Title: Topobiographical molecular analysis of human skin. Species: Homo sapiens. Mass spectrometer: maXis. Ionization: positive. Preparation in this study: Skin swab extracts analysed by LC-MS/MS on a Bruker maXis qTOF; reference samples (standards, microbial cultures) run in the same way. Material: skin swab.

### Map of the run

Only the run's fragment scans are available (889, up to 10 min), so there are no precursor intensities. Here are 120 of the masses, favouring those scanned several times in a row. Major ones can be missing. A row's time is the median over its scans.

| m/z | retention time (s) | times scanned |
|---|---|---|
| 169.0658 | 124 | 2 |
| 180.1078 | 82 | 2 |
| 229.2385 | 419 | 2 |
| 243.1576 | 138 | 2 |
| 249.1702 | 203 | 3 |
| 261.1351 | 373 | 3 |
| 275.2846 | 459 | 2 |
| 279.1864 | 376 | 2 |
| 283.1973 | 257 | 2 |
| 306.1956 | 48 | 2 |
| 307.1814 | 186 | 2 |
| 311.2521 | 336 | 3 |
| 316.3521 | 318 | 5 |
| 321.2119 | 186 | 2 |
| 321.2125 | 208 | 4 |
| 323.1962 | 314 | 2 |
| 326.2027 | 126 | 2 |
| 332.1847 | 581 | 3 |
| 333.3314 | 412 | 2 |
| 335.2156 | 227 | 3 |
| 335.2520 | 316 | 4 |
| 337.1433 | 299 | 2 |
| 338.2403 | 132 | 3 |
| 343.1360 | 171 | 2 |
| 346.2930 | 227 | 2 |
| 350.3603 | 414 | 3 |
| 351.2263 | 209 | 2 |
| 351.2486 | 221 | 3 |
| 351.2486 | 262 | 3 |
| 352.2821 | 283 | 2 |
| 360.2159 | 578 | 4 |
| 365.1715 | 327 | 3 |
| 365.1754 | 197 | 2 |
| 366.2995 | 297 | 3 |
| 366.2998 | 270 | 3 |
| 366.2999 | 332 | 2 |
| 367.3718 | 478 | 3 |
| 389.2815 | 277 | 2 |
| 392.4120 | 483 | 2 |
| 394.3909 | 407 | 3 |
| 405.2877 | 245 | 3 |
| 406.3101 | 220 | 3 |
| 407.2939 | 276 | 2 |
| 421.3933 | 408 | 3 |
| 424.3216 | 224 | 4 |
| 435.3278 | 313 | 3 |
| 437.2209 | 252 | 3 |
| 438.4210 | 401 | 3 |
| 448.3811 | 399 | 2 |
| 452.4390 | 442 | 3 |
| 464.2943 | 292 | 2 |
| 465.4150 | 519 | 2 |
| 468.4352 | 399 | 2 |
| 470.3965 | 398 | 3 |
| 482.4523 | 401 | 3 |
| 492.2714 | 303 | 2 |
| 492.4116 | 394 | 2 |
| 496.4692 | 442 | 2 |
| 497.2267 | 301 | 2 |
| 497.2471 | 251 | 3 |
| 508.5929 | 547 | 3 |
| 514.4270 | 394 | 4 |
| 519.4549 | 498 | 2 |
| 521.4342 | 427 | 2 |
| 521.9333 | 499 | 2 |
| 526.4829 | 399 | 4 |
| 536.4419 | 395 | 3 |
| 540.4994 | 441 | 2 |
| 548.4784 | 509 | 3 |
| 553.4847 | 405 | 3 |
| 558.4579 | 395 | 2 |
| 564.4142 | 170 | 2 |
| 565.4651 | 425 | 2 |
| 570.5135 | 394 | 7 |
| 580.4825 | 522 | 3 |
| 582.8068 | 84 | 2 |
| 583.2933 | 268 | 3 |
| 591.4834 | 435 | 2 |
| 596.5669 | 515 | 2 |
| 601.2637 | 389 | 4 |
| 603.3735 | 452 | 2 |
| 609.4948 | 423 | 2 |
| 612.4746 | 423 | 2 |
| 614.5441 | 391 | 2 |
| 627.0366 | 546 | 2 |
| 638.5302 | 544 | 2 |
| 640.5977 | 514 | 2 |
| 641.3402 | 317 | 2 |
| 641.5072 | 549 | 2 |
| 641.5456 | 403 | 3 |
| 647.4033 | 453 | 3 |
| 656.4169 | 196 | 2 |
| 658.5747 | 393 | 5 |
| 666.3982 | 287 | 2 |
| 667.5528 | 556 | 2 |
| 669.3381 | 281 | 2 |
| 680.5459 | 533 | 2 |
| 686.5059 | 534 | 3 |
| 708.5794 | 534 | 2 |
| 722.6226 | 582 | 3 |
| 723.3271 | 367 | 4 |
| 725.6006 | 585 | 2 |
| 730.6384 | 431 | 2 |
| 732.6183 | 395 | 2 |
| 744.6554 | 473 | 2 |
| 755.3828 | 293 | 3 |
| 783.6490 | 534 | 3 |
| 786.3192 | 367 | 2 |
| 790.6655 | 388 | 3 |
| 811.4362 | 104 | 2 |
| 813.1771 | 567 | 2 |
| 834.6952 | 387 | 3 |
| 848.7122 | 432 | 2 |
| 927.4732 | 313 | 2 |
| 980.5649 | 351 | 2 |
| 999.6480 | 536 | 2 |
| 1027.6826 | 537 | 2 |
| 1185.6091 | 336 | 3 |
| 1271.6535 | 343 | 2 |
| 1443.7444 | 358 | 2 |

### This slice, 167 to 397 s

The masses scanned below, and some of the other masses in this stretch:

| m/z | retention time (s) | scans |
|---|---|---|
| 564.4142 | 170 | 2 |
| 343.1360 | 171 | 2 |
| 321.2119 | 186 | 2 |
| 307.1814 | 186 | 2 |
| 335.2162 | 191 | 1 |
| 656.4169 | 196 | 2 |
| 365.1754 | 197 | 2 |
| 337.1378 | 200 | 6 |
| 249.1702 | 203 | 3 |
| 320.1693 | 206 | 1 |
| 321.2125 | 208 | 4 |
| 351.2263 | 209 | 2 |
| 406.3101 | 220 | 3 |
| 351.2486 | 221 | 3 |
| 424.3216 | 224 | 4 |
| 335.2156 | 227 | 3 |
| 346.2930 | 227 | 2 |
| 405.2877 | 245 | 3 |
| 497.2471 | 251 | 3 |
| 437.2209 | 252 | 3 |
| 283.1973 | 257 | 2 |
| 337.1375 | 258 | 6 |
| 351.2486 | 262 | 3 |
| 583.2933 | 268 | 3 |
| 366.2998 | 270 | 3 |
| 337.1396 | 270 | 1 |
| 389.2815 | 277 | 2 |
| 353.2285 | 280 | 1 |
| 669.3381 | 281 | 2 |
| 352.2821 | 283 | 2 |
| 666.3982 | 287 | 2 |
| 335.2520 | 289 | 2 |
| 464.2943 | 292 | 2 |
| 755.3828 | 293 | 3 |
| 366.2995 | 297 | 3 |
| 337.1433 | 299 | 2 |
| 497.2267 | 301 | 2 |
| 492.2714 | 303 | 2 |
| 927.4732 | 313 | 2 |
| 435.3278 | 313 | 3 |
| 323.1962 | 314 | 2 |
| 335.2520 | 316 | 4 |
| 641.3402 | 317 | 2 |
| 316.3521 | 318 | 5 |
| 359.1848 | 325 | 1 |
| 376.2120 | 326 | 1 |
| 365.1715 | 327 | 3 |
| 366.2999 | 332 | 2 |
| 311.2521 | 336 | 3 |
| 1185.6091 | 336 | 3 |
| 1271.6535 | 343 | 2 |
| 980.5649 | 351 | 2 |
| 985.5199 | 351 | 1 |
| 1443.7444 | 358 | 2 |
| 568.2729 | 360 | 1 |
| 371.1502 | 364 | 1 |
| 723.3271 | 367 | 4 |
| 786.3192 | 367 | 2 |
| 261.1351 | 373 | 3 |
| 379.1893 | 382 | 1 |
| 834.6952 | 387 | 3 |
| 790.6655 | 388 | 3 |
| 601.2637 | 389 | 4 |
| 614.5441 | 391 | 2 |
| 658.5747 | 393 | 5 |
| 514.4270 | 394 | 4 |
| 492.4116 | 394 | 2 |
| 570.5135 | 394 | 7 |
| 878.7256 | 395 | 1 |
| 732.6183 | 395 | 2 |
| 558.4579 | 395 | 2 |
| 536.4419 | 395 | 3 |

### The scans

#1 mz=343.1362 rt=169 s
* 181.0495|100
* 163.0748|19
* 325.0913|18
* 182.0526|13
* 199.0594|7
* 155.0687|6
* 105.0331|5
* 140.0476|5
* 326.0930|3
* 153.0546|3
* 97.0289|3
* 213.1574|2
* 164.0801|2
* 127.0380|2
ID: Tentative composition C17H19N4O4+. A better scan would help confirm this.
Peaks: 105.0331 C7H5O+; 140.0476 C10H6N+; 155.0687 C8H11O3+; 163.0748 C10H11O2+; 199.0594 C10H7N4O+

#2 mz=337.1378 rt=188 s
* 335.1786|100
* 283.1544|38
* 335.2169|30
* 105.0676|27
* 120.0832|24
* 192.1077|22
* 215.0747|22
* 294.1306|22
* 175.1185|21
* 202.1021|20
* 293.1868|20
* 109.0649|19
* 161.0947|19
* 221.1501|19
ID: Tentative composition C19H22NaO4+. Another ion of the same compound would help confirm this.

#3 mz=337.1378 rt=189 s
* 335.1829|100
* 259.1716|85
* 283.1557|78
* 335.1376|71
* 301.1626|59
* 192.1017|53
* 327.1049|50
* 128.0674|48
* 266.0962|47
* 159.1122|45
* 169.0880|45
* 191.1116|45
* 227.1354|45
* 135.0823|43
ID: Tentative composition C19H22NaO4+. Another ion of the same compound would help confirm this.

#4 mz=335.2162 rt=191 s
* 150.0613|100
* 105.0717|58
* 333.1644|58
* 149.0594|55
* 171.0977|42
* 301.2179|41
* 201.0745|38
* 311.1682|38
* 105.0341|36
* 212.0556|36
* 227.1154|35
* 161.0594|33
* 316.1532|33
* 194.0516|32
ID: Tentative composition C18H32NaO4+. Another ion of the same compound would help confirm this.

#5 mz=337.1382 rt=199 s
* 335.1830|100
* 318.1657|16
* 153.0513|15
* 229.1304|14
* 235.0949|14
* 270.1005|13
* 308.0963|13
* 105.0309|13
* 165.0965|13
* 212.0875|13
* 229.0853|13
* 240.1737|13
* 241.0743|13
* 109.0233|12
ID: Tentative composition C19H22NaO4+. Another ion of the same compound would help confirm this.

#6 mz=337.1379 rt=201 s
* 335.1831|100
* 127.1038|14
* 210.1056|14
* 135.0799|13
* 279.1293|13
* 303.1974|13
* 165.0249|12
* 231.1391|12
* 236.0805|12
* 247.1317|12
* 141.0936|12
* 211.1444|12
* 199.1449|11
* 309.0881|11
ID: Tentative composition C19H22NaO4+. Another ion of the same compound would help confirm this.

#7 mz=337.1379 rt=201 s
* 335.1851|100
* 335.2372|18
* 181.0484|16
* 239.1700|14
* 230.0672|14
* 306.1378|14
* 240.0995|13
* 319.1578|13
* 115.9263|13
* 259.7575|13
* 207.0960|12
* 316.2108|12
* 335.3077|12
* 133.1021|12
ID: Tentative composition C19H22NaO4+. Another ion of the same compound would help confirm this.

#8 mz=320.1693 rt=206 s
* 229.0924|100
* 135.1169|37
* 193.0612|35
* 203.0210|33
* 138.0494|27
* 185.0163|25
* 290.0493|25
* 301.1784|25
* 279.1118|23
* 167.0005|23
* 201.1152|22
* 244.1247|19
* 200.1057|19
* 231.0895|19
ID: Tentative composition C15H22N5O3+. This spectrum alone may not be enough to confirm it.

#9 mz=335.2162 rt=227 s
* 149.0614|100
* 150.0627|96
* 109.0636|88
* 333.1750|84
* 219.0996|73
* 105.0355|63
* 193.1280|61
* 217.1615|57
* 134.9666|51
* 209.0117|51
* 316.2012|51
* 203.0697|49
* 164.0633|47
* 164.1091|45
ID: Tentative composition C18H32NaO4+. Another ion of the same compound would help confirm this.

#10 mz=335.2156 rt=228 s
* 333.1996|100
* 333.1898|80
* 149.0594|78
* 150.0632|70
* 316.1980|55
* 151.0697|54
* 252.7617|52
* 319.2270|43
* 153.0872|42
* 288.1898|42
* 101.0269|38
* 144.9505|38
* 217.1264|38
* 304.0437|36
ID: Tentative composition C18H32NaO4+. Another ion of the same compound would help confirm this.

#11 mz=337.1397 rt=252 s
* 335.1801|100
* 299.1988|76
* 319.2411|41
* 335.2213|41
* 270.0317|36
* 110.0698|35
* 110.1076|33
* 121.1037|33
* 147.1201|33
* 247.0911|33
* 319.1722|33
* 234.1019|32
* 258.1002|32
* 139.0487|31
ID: Tentative composition C19H22NaO4+. Another ion of the same compound would help confirm this.

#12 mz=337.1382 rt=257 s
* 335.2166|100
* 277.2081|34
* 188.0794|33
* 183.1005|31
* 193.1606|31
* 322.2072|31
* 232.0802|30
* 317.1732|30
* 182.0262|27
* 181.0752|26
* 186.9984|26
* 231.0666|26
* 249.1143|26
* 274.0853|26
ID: Tentative composition C19H22NaO4+. Another ion of the same compound would help confirm this.

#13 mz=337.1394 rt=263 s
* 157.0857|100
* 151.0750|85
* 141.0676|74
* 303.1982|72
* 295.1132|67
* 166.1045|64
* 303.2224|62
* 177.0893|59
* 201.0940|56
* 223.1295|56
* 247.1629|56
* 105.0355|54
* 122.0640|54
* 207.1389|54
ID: Tentative composition C19H22NaO4+. Another ion of the same compound would help confirm this.

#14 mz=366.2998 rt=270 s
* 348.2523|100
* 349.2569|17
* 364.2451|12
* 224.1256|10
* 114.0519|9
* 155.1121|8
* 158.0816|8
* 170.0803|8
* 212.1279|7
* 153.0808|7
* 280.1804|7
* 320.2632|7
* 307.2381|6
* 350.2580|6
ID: Tentative composition C22H40NO3+.

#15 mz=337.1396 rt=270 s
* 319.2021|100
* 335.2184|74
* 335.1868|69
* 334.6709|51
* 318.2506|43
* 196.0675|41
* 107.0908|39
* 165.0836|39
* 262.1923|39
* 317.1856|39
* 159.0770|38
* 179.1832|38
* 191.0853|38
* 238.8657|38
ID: Tentative composition C19H22NaO4+. Another ion of the same compound would help confirm this.

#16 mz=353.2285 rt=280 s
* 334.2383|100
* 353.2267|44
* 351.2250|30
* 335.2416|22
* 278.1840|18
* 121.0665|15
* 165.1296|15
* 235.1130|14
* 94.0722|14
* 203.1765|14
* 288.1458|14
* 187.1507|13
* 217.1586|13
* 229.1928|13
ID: Tentative composition C18H34NaO5+. Another ion of the same compound would help confirm this.

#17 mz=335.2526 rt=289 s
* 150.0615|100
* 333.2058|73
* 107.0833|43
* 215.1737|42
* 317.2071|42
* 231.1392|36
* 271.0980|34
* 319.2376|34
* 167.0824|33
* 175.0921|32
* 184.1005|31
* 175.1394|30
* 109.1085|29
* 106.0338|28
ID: Tentative composition C19H36NaO3+. Another ion of the same compound would help confirm this.

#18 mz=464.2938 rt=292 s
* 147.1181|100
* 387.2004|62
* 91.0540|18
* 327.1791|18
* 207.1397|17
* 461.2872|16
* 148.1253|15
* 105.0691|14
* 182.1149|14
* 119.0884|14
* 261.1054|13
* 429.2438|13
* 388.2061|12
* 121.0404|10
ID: Tentative composition C28H38N3O3+.

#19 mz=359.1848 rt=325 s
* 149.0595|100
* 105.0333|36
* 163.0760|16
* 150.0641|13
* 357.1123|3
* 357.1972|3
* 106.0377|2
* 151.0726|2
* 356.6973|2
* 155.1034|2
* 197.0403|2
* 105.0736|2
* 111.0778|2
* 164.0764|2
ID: Ion formula C21H27O5+; adduct and structure open. A better scan would help confirm this.
Peaks: 105.0333 C7H5O+; 149.0595 C9H9O2+; 163.0760 C10H11O2+

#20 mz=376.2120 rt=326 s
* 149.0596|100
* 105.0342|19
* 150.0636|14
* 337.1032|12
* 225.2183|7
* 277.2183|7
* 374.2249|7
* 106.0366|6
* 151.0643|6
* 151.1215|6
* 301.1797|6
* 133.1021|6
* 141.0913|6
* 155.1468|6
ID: Tentative composition C21H30NO5+. A better scan would help confirm this.
Peaks: 105.0342 C7H5O+; 133.1021 C10H13+; 141.0913 C8H13O2+; 149.0596 C9H9O2+; 301.1797 C19H25O3+ loss of C2H5NO2

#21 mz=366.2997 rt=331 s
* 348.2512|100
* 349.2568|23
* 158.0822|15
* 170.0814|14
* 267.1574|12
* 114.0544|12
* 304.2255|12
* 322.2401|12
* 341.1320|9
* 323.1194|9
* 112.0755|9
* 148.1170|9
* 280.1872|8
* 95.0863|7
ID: Tentative composition C22H40NO3+.

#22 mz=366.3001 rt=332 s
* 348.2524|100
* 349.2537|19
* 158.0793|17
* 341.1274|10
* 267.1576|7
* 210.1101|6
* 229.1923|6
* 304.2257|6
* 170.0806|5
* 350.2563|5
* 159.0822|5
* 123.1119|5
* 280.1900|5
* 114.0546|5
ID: Tentative composition C22H40NO3+.

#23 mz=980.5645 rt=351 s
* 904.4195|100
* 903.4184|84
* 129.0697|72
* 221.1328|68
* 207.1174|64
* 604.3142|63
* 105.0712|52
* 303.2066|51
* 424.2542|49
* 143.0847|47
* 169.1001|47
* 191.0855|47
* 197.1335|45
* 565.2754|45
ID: Tentative composition C51H82NO17+. A better scan would help confirm this.
Structure candidates for C51H81NO17 [M+H]+, most likely first: CCCCOC(=O)C1C(O)CC2(O)CC(O)CC(O)C(O)CCC(O)CC(O)CC(=O)OC(C)C(C)C(O)C(C)C=CC=CC=CC=CC=CC=CC=CC(OC3OC(C)C(O)C(N)C3O)CC1O2 0.24; CCCCOC(=O)C1C(O)CC2OC1CC(OC1OC(C)C(O)C(N)C1O)C=CC=CC=CC=CC=CC=CC=CC(C)C(O)C(C)C(C)OC(=O)CC(O)CC(O)CCC(O)C(O)CC(O)C2O 0.06; none of these 0.70
Peaks: 105.0712 C8H9+; 129.0697 C10H9+; 143.0847 C11H11+; 169.1001 C13H13+; 191.0855 C15H11+; 197.1335 C15H17+; 207.1174 C16H15+; 221.1328 C17H17+; 303.2066 C23H27+; 424.2542 C19H38NO9+

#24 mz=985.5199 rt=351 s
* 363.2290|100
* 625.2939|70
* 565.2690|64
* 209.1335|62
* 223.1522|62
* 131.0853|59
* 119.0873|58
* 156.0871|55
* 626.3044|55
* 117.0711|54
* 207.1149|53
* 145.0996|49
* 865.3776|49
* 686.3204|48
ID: Tentative composition C51H78NaO17+. Another ion of the same compound would help confirm this.
Peaks: 117.0711 C9H9+; 131.0853 C10H11+; 209.1335 C16H17+; 223.1522 C10H23O5+

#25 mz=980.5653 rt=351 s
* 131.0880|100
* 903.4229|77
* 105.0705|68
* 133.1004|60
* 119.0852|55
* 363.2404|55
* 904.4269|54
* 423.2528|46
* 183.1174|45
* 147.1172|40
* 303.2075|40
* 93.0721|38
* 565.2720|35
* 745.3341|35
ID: Tentative composition C51H82NO17+. A better scan would help confirm this.
Structure candidates for C51H81NO17 [M+H]+, most likely first: CCCCOC(=O)C1C(O)CC2(O)CC(O)CC(O)C(O)CCC(O)CC(O)CC(=O)OC(C)C(C)C(O)C(C)C=CC=CC=CC=CC=CC=CC=CC(OC3OC(C)C(O)C(N)C3O)CC1O2 0.24; CCCCOC(=O)C1C(O)CC2OC1CC(OC1OC(C)C(O)C(N)C1O)C=CC=CC=CC=CC=CC=CC=CC(C)C(O)C(C)C(C)OC(=O)CC(O)CC(O)CCC(O)C(O)CC(O)C2O 0.06; none of these 0.70
Peaks: 105.0705 C8H9+; 119.0852 C9H11+; 133.1004 C10H13+; 147.1172 C11H15+; 183.1174 C14H15+; 303.2075 C23H27+; 565.2720 C22H45O16+

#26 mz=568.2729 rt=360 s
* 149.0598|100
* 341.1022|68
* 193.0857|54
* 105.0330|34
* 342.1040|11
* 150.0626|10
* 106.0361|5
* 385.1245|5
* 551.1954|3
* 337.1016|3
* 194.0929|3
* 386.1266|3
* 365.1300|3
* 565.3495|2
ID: Tentative composition C28H42NO11+.
Peaks: 105.0330 C7H5O+; 149.0598 C9H9O2+; 193.0857 C11H13O3+; 341.1022 C12H21O11+

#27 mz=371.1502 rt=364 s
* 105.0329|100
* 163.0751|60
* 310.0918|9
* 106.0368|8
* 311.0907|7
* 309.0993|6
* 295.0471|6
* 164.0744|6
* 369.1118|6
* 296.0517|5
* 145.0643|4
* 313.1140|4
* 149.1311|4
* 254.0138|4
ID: Tentative composition C21H23O6+. A better scan would help confirm this.
Peaks: 105.0329 C7H5O+; 163.0751 C10H11O2+; 311.0907 C18H15O5+ loss of C3H8O

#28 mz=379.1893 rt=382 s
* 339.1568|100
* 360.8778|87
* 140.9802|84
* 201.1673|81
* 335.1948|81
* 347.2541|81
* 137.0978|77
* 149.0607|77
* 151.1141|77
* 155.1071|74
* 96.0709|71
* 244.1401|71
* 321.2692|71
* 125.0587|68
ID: Tentative composition C22H28NaO4+. Another ion of the same compound would help confirm this.

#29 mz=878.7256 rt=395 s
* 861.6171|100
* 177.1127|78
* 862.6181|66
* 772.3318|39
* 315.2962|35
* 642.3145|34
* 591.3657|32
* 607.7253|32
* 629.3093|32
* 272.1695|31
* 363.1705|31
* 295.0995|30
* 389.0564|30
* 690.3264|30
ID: Tentative composition C56H96NO6+.

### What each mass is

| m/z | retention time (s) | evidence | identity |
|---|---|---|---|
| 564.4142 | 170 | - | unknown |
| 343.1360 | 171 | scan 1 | tentatively C17H19N4O4+ |
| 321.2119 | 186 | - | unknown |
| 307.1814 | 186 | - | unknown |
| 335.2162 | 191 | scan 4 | tentatively C18H32NaO4+ |
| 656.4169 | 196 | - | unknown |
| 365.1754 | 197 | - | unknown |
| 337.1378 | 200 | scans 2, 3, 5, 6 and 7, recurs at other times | tentatively C19H22NaO4+ (perhaps background, or a peak's tail) |
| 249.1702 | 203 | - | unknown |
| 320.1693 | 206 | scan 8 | tentatively C15H22N5O3+ |
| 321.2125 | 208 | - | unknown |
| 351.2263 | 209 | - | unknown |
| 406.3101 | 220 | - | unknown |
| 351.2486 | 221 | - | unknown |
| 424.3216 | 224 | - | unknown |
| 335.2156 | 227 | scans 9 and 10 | tentatively C18H32NaO4+ |
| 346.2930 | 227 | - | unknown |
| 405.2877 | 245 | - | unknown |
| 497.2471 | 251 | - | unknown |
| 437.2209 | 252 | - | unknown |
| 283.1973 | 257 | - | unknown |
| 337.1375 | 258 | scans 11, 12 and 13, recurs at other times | tentatively C19H22NaO4+ (perhaps background, or a peak's tail) |
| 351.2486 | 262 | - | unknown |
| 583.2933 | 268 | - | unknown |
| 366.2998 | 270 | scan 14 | tentatively C22H40NO3+ |
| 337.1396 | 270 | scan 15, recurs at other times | tentatively C19H22NaO4+ (perhaps background, or a peak's tail) |
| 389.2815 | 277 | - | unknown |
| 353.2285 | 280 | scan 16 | tentatively C18H34NaO5+ |
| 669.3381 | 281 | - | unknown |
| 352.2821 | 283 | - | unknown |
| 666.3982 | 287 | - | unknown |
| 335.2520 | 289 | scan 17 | tentatively C19H36NaO3+ |
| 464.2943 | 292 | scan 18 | tentatively C28H38N3O3+ |
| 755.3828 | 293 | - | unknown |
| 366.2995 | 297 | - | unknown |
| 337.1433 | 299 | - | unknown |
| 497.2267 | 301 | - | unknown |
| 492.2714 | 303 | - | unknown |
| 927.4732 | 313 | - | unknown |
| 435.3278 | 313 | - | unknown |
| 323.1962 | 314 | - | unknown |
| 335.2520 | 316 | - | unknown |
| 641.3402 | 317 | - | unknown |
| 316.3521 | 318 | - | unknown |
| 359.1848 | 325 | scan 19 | probably C21H27O5+ |
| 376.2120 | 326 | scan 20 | tentatively C21H30NO5+ |
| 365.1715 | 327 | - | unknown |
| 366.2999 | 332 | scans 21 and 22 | tentatively C22H40NO3+ |
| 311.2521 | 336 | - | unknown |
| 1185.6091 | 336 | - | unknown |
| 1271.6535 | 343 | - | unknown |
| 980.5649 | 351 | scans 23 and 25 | tentatively C51H82NO17+ |
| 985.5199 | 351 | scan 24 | tentatively C51H78NaO17+ |
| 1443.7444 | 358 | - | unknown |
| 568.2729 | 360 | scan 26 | tentatively C28H42NO11+ |
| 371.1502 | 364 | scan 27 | tentatively C21H23O6+ |
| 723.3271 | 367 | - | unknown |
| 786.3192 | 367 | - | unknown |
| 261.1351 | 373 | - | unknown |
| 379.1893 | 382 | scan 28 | tentatively C22H28NaO4+ |
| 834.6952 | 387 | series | probably an ethoxylated polymer, one of a series 44.026 Da apart in neutral mass |
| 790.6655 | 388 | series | probably an ethoxylated polymer, one of a series 44.026 Da apart in neutral mass |
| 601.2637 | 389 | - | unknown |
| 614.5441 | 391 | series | probably an ethoxylated polymer, one of a series 44.026 Da apart in neutral mass |
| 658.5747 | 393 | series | probably an ethoxylated polymer, one of a series 44.026 Da apart in neutral mass |
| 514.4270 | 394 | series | probably an ethoxylated polymer, one of a series 44.026 Da apart in neutral mass |
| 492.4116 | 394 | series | probably an ethoxylated polymer, one of a series 44.026 Da apart in neutral mass |
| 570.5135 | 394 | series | probably an ethoxylated polymer, one of a series 44.026 Da apart in neutral mass |
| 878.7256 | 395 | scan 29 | tentatively C56H96NO6+, in a PEG-type series, so probably a contaminant |
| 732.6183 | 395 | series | probably an ethoxylated polymer, one of a series 44.026 Da apart in neutral mass |
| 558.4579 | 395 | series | probably an ethoxylated polymer, one of a series 44.026 Da apart in neutral mass |
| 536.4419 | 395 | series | probably an ethoxylated polymer, one of a series 44.026 Da apart in neutral mass |